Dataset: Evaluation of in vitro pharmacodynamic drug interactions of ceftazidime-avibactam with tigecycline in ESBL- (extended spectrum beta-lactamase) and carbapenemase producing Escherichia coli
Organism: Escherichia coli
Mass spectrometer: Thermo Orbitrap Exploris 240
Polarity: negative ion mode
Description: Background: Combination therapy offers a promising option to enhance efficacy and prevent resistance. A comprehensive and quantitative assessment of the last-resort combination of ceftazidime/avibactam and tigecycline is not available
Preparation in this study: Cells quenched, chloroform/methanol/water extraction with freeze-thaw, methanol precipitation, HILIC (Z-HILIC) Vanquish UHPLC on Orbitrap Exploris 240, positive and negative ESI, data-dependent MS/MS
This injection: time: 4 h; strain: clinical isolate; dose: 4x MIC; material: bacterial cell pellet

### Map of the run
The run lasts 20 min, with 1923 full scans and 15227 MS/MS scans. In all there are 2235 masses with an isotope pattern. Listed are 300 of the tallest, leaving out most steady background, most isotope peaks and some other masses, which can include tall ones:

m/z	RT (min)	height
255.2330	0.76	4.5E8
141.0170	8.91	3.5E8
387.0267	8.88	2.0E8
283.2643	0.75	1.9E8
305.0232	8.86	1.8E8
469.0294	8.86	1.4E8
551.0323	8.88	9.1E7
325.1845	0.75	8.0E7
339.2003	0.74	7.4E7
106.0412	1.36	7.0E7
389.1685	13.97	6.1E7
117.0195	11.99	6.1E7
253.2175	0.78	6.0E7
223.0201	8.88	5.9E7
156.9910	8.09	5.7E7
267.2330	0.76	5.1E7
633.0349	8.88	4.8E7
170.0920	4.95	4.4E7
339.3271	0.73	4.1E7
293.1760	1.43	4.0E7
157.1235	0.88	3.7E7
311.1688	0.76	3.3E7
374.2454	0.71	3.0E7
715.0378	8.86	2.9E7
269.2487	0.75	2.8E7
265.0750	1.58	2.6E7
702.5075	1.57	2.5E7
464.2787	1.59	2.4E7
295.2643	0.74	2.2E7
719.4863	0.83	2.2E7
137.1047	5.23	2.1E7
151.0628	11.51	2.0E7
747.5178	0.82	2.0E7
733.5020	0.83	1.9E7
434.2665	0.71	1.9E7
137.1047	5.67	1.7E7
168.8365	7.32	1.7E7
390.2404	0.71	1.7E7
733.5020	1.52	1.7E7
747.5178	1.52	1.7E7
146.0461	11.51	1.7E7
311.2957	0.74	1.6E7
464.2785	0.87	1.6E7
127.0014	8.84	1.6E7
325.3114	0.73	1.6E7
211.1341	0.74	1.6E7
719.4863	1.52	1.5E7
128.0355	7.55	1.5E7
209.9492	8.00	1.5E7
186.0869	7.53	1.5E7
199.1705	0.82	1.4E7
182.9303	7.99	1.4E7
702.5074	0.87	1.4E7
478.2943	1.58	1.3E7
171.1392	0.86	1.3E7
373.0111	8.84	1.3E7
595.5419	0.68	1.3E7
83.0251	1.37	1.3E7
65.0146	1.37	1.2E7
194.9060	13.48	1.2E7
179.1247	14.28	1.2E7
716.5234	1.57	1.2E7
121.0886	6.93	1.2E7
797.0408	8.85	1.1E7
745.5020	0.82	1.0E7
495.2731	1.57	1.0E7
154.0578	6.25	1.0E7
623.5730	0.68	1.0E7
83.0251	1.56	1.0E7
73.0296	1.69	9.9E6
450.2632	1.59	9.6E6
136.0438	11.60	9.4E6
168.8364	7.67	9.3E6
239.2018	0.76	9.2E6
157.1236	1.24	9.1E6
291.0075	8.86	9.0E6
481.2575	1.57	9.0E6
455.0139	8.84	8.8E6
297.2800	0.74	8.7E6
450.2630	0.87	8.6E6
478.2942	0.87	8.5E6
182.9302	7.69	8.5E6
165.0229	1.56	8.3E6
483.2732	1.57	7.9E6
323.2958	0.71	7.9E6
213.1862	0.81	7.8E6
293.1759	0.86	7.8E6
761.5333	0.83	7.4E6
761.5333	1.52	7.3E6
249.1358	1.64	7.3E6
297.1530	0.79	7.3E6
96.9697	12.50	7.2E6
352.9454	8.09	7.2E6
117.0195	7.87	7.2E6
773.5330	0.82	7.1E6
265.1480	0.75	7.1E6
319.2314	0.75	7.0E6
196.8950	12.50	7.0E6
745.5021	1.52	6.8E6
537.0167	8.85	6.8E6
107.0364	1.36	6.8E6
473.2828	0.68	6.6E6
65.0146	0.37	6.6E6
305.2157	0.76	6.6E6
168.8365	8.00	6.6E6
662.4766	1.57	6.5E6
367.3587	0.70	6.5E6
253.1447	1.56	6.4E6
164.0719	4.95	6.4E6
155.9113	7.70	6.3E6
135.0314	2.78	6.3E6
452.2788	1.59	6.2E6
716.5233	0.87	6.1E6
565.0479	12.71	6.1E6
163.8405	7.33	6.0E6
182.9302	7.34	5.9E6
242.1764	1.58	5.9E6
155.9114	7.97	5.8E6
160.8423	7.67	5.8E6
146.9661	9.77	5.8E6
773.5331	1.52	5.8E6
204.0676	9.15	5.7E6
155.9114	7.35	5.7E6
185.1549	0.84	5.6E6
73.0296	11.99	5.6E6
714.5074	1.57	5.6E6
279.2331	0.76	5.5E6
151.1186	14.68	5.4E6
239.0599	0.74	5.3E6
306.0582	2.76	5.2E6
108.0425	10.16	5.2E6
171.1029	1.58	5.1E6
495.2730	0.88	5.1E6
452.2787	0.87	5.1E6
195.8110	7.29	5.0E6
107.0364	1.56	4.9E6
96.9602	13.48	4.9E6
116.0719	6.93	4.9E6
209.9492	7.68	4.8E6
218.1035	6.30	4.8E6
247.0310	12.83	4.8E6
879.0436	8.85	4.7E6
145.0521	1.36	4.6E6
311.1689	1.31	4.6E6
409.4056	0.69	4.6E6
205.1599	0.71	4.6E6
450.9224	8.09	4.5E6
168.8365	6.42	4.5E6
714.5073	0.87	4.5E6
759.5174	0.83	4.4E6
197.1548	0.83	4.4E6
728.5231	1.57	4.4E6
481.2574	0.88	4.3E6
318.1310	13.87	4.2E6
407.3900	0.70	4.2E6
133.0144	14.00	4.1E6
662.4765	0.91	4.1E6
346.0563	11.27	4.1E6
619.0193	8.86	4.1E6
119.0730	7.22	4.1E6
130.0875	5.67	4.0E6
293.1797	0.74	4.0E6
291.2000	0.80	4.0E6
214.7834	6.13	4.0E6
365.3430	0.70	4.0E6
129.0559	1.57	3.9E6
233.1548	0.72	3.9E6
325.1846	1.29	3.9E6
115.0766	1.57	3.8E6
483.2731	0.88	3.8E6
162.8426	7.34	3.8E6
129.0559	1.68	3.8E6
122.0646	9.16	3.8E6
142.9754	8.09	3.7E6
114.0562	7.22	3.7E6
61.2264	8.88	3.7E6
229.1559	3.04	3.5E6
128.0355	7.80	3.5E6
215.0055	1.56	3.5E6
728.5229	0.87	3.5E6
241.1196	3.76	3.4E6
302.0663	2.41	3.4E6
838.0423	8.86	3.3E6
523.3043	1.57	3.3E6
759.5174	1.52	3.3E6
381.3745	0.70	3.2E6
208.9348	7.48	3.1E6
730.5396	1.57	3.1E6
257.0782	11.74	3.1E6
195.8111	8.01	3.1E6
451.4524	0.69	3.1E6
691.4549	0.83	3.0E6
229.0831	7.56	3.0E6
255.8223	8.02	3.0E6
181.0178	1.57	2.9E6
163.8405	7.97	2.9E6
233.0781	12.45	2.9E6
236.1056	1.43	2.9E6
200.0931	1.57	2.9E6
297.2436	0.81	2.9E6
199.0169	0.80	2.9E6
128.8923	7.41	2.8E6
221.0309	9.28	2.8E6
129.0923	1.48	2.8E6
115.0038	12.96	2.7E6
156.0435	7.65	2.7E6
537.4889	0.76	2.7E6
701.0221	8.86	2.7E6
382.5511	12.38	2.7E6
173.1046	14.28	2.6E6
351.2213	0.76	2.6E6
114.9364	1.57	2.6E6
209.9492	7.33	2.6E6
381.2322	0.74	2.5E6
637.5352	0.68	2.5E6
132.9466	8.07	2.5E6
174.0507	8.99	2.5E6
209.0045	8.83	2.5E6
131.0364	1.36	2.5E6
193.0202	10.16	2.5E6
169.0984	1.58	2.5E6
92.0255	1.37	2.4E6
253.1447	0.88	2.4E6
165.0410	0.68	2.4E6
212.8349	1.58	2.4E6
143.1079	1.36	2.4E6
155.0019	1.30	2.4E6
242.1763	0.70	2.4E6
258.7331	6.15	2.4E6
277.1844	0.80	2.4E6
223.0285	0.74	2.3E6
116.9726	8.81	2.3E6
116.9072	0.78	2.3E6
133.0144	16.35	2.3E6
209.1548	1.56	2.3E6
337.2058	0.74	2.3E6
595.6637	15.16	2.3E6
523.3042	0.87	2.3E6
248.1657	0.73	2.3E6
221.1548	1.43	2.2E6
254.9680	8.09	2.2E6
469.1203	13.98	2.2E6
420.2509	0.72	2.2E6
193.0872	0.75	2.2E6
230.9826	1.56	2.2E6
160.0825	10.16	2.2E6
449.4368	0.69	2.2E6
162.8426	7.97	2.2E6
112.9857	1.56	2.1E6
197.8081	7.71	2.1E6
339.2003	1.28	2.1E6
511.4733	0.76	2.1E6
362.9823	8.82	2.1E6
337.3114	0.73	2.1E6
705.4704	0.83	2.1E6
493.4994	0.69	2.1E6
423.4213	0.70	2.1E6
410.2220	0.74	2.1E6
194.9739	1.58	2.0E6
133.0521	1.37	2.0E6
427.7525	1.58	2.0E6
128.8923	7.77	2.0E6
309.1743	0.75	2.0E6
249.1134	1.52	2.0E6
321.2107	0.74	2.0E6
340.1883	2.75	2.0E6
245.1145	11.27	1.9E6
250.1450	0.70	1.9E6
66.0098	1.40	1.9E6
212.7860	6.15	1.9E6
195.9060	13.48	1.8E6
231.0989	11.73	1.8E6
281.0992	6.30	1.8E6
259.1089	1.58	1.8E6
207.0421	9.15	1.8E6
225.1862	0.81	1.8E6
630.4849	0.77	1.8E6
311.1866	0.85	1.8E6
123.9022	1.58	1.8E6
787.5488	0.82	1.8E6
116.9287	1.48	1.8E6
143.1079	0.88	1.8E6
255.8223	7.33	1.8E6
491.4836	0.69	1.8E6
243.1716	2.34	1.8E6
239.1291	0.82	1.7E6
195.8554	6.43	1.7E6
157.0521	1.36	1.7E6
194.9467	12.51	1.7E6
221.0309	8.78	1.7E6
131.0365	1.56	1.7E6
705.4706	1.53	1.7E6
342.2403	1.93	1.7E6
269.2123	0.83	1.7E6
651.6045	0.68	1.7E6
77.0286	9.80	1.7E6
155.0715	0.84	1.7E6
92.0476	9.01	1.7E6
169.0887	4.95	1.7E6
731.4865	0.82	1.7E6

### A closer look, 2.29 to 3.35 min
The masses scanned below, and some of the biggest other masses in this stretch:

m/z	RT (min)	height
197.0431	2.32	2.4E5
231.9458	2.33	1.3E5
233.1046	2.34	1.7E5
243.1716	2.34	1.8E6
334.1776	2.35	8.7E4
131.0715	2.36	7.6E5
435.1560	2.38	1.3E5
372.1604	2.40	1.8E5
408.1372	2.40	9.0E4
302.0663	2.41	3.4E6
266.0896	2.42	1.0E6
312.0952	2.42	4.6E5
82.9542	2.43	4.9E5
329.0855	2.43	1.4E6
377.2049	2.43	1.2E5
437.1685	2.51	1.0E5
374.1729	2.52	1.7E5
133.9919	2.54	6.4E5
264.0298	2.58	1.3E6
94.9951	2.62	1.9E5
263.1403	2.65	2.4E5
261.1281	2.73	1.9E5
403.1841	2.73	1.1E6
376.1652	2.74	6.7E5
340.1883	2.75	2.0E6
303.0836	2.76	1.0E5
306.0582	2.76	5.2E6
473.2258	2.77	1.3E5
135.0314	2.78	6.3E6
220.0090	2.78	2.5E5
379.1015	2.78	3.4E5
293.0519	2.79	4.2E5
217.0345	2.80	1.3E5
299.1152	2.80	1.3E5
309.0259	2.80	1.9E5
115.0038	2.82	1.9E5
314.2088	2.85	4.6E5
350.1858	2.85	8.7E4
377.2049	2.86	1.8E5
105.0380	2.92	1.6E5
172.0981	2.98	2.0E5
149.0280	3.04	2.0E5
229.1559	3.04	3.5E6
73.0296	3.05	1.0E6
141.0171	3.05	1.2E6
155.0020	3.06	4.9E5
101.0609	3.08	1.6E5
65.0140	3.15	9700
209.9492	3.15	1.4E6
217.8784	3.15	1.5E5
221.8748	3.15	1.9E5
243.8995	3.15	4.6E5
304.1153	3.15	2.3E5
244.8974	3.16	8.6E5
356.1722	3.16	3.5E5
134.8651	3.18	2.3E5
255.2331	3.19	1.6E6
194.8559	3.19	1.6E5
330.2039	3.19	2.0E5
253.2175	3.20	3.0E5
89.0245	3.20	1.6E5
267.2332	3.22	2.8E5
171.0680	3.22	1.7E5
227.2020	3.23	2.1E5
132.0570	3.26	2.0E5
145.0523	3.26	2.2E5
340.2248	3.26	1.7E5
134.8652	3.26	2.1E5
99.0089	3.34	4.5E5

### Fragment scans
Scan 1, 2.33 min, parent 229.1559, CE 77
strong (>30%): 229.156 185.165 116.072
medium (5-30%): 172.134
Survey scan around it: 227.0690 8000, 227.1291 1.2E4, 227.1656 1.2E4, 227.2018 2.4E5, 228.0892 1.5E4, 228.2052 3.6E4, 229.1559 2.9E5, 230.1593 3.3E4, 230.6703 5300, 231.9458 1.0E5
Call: Likely formula C11H22N2O3 ([M-H]-, ion C11H21N2O3-).
Annotated peaks: 229.156 = C11H21N2O3- precursor; 185.165 = C10H21N2O- loss of CO2; 172.134 = C9H18NO2- loss of C2H3NO; 116.072 = C5H10NO2-

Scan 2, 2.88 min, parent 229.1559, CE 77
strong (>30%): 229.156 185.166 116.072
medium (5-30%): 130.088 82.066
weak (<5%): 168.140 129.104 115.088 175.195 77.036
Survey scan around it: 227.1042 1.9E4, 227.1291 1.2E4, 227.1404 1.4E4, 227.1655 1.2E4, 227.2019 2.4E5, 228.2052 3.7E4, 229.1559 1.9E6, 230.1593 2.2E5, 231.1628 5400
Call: Likely formula C11H22N2O3 ([M-H]-, ion C11H21N2O3-). Class: Carboxylic acids and derivatives.
Annotated peaks: 229.156 = C11H21N2O3- precursor; 185.166 = C10H21N2O- loss of CO2; 168.140 = C10H18NO- loss of CH3NO2; 130.088 = C6H12NO2- loss of C5H9NO; 129.104 = C6H13N2O-; 116.072 = C5H10NO2-; 115.088 = C5H11N2O-; 82.066 = C5H8N-
Chance of each structure for C11H22N2O3 [M-H]-: Valylleucine, CC(C)CC(NC(=O)C(N)C(C)C)C(=O)O: 0.24; ValylIsoleucine, CCC(C)C(NC(=O)C(N)C(C)C)C(=O)O: 0.15; Leucylvaline, CC(C)CC(N)C(=O)NC(C(=O)O)C(C)C: 0.03; other: 0.58

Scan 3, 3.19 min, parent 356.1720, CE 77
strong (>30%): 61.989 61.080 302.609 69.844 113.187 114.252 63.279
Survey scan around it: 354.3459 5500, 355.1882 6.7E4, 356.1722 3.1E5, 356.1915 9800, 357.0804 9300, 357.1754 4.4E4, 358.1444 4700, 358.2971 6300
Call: Ion formula probably C17H26NO7-. This scan alone may not settle the call. Much of the strong signal is not assigned to this ion.

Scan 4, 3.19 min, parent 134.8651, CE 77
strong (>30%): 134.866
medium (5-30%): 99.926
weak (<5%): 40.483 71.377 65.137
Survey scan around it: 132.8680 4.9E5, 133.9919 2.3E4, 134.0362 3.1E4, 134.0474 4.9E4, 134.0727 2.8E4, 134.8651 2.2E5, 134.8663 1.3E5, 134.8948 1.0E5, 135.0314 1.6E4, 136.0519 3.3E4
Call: Reads as inorganic or metal-containing ion. This scan alone may not settle the call. The spectrum may be mixed.

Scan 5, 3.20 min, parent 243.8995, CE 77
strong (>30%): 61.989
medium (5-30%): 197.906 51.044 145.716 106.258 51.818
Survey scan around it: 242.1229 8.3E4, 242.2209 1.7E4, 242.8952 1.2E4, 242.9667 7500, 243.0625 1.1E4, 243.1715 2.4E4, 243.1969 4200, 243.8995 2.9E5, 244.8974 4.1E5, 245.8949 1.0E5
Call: Reads as inorganic or metal-containing ion. This scan alone may not settle the call.

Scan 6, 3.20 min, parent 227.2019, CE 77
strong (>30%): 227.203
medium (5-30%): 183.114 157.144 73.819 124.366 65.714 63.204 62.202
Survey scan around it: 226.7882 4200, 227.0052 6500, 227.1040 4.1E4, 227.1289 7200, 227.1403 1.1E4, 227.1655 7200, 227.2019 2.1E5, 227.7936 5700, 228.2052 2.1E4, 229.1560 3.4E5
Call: Composition C14H27O2-; not identified further. This scan alone may not settle the call.

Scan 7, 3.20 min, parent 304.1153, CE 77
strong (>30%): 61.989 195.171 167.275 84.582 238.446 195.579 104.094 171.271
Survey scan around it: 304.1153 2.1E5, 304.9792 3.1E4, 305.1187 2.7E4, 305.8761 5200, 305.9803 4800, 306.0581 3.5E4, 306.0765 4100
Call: Ion formula probably C11H18N3O7-. Much of the strong signal is not assigned to this ion.

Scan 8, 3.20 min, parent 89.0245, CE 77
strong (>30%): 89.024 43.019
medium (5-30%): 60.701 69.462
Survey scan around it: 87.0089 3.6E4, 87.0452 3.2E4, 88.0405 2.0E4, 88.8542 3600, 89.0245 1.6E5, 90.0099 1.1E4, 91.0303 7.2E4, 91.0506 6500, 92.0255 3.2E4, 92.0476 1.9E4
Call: Composition C3H5O3-; not identified further. This scan alone may not settle the call.
Annotated peaks: 89.024 = C3H5O3- precursor; 43.019 = C2H3O- loss of CH2O2

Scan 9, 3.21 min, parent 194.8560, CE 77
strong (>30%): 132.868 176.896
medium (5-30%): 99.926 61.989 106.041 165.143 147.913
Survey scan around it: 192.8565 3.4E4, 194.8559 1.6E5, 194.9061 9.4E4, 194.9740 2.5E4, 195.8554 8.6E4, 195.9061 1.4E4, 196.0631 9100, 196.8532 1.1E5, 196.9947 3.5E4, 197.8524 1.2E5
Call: Reads as inorganic or metal-containing ion.

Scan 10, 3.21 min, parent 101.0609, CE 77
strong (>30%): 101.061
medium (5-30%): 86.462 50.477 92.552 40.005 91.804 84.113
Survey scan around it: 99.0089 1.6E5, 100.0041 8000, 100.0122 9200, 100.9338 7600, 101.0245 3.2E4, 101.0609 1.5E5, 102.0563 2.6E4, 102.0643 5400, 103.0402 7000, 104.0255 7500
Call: Ion formula probably C5H9O2-. This scan alone may not settle the call.

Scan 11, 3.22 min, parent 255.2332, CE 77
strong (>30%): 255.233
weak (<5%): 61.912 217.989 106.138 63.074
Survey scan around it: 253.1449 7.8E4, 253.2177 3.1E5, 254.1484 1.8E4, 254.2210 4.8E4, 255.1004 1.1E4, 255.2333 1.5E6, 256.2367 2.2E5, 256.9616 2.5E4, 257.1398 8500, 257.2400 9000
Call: Composition C16H31O2-; not identified further. Possibly formed in the source.

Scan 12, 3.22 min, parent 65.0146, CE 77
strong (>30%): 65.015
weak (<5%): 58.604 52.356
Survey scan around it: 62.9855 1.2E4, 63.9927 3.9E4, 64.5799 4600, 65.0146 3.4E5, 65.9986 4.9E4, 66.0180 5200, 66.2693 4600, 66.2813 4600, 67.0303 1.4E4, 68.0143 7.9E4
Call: Ion formula probably C3HN2-. This scan alone may not settle the call.

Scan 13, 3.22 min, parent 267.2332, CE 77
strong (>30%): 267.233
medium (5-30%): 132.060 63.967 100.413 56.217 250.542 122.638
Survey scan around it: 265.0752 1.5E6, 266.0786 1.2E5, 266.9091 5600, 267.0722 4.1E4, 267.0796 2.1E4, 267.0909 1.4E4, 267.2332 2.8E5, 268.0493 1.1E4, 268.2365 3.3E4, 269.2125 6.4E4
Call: Ion formula probably C17H31O2-. This scan alone may not settle the call.

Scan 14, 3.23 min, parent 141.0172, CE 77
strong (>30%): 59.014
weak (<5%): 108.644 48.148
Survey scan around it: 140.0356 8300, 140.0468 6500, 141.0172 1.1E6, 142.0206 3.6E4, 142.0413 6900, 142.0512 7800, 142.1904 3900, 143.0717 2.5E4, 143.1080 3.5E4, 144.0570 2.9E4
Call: Ion formula probably C4H6NaO4-. Another ion of the same compound would help confirm this.
Annotated peaks: 59.014 = C2H3O2- loss of C2H3NaO2

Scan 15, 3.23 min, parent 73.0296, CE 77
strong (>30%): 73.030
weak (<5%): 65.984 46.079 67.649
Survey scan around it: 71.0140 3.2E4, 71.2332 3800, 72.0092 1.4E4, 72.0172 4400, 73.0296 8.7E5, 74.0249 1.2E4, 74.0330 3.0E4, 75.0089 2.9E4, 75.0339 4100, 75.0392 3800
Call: Composition C3H5O2-; not identified further. This scan alone may not settle the call.

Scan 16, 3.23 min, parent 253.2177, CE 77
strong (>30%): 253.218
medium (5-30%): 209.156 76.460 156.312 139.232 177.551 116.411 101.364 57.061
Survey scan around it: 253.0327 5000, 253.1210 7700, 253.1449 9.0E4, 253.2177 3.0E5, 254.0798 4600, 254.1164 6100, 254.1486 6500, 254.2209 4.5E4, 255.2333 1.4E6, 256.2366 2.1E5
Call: Composition C16H29O2-; not identified further. This scan alone may not settle the call.

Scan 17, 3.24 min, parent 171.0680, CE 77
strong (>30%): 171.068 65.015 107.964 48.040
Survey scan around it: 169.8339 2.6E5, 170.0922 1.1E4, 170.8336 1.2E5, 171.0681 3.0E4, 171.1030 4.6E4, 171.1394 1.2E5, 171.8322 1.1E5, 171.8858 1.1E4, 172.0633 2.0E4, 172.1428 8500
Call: Ion formula probably C9H7N4-. The spectrum may be mixed.

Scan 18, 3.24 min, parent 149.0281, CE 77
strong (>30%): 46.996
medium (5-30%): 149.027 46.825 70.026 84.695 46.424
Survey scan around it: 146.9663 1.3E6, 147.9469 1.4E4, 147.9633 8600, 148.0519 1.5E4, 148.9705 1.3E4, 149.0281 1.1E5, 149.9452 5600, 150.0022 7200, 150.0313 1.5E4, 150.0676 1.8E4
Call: Ion formula probably C5H9O3S-.
Annotated peaks: 149.027 = C5H9O3S- precursor; 46.996 = CH3S-
Chance of each structure for C5H10O3S [M-H]-: 2-hydroxy-4-(methylthio)butanoate, CSCCC(O)C(=O)O: 0.30; [4-(hydroxymethyl)-1,3-oxathiolan-5-yl]methanol, OCC1OCSC1CO: 0.04; other: 0.66

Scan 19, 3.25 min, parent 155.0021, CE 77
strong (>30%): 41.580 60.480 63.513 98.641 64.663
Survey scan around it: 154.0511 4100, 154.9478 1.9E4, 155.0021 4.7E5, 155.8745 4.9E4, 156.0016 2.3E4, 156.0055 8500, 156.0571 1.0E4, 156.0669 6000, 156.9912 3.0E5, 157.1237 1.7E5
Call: Ion formula probably C3H7O5S-. This scan alone may not settle the call. Much of the strong signal is not assigned to this ion.

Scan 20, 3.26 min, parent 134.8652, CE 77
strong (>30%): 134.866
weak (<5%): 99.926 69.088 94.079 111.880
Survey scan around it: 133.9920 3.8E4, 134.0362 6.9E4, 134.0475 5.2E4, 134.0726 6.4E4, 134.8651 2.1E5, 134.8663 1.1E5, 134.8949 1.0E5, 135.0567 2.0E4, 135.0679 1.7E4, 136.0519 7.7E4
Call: Reads as inorganic or metal-containing ion. This scan alone may not settle the call. The spectrum may be mixed.

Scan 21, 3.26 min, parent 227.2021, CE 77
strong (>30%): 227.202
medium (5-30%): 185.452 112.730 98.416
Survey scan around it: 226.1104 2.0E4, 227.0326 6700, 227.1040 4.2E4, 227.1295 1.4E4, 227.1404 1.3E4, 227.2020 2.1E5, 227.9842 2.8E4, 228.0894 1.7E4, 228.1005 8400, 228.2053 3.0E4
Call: Composition C14H27O2-; not identified further. This scan alone may not settle the call.

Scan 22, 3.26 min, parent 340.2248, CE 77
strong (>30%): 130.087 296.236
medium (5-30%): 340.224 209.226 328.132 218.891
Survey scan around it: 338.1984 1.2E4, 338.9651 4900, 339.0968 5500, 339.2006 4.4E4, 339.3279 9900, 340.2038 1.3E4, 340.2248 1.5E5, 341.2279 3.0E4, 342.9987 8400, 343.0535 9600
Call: Ion formula probably C17H30N3O4-. Class: Carboxylic acids and derivatives.
Annotated peaks: 340.224 = C17H30N3O4- precursor; 130.087 = C6H12NO2-

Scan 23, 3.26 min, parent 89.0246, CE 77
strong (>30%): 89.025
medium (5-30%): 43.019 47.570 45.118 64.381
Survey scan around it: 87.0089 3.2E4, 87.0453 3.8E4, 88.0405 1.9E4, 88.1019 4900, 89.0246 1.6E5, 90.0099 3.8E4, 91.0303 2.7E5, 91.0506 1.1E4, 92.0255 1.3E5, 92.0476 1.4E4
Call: Composition C3H5O3-; not identified further. This scan alone may not settle the call.

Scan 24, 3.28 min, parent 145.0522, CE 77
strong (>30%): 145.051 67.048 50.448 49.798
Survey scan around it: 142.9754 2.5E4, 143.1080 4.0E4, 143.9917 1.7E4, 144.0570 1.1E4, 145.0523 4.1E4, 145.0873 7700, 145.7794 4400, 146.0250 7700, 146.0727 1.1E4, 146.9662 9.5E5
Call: Composition C7H5N4-; not identified further. This scan alone may not settle the call. Much of the strong signal is not assigned to this ion.

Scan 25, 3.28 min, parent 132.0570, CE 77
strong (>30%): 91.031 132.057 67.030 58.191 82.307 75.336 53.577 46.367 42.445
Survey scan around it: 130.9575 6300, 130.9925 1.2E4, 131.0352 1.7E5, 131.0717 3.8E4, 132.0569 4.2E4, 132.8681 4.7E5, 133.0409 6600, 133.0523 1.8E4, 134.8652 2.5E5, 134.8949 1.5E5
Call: Likely formula C7H7N3 ([M-H]-, ion C7H6N3-). Much of the strong signal is not assigned to this ion.

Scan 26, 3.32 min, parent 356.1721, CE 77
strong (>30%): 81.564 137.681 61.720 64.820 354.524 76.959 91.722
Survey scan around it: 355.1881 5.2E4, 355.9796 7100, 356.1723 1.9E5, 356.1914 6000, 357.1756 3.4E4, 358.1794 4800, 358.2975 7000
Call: Ion formula probably C17H26NO7-. This scan alone may not settle the call. Much of the strong signal is not assigned to this ion.

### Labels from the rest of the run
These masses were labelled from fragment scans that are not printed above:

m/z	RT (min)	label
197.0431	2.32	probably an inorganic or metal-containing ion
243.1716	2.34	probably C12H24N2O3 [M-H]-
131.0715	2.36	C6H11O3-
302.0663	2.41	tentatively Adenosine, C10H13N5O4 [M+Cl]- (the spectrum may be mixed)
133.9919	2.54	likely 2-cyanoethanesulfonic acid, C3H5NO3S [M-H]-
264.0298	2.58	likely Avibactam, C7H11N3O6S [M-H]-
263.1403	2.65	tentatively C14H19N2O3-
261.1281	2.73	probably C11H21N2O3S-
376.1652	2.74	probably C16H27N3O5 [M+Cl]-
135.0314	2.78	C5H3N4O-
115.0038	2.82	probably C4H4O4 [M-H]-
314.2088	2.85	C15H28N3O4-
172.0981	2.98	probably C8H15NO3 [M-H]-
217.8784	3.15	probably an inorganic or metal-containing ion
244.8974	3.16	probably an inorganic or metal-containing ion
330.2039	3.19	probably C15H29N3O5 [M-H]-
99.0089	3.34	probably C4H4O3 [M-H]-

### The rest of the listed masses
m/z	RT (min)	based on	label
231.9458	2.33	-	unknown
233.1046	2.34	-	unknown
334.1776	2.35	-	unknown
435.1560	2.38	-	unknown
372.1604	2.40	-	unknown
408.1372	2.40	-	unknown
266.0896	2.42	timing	probably [M-H]- of the molecule that gives 302.0663 (tentatively Adenosine)
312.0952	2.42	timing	probably [M+HCOO]- of the molecule that gives 302.0663 (tentatively Adenosine)
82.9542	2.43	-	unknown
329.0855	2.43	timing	probably [M+NO3]- of the molecule that gives 302.0663 (tentatively Adenosine)
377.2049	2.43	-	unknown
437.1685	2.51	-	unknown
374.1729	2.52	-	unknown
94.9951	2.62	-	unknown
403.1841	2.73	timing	probably [M+NO3]- of the molecule that gives 376.1652 (C16H27N3O5)
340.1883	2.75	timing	probably [M-H]- of the molecule that gives 376.1652 (C16H27N3O5)
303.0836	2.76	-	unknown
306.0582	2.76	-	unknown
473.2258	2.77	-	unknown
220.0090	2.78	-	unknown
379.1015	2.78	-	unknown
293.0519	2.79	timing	probably [2M+Na-2H]- of the molecule that gives 135.0314 (C5H4N4O)
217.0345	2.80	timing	probably [M-H+CH3COONa]- of the molecule that gives 135.0314 (C5H4N4O)
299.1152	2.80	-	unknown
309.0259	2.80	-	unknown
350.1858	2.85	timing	probably [M+Cl]- of the molecule that gives 314.2088 (C15H29N3O4)
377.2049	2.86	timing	probably [M+NO3]- of the molecule that gives 314.2088 (C15H29N3O4)
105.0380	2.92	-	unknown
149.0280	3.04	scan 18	tentatively C5H9O3S-
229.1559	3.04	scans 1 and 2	probably C11H22N2O3 [M-H]-
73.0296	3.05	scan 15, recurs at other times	probably C3H5O2- (perhaps background, or a peak's tail)
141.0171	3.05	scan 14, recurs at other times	tentatively C4H6NaO4- (perhaps background, or a peak's tail)
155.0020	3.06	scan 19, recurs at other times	tentatively C3H7O5S- (the spectrum may be mixed) (perhaps background, or a peak's tail)
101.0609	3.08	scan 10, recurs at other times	tentatively C5H9O2- (perhaps background, or a peak's tail)
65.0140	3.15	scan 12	tentatively C3HN2-
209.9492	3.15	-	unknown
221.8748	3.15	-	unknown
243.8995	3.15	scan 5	probably an inorganic or metal-containing ion
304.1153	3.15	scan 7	tentatively C11H18N3O7- (the spectrum may be mixed)
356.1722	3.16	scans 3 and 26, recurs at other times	tentatively C17H26NO7- (the spectrum may be mixed) (perhaps background, or a peak's tail)
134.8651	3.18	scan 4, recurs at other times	probably an inorganic or metal-containing ion (perhaps background, or a peak's tail)
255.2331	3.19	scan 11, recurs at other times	probably C16H31O2- (perhaps background, or a peak's tail)
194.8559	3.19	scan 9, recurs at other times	probably an inorganic or metal-containing ion (perhaps background, or a peak's tail)
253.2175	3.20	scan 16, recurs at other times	probably C16H29O2- (perhaps background, or a peak's tail)
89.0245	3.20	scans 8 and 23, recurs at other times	probably C3H5O3- (perhaps background, or a peak's tail)
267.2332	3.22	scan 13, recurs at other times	tentatively C17H31O2- (perhaps background, or a peak's tail)
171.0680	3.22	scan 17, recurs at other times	tentatively C9H7N4- (the spectrum may be mixed) (perhaps background, or a peak's tail)
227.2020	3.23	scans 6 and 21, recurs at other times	probably C14H27O2- (perhaps background, or a peak's tail)
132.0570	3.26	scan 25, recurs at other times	probably C7H7N3 [M-H]- (the spectrum may be mixed) (perhaps background, or a peak's tail)
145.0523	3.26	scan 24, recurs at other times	probably C7H5N4- (the spectrum may be mixed) (perhaps background, or a peak's tail)
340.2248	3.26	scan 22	tentatively C17H30N3O4-
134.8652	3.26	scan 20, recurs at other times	probably an inorganic or metal-containing ion (perhaps background, or a peak's tail)

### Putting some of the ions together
- At 2.41 min, 4 masses probably come from one molecule, tentatively Adenosine (C10H13N5O4): 302.0663 [M+Cl]-, 266.0896 [M-H]-, 312.0952 [M+HCOO]- and 329.0855 [M+NO3]-.
- At 2.74 min, 3 masses probably come from one molecule, C16H27N3O5: 376.1652 [M+Cl]-, 340.1883 [M-H]- and 403.1841 [M+NO3]-.
- At 2.78 min, 3 masses probably come from one molecule, C5H4N4O: 135.0314 [M-H]-, 217.0345 [M-H+CH3COONa]- and 293.0519 [2M+Na-2H]-.
- At 2.85 min, 3 masses probably come from one molecule, C15H29N3O4: 314.2088 [M-H]-, 350.1858 [M+Cl]- and 377.2049 [M+NO3]-.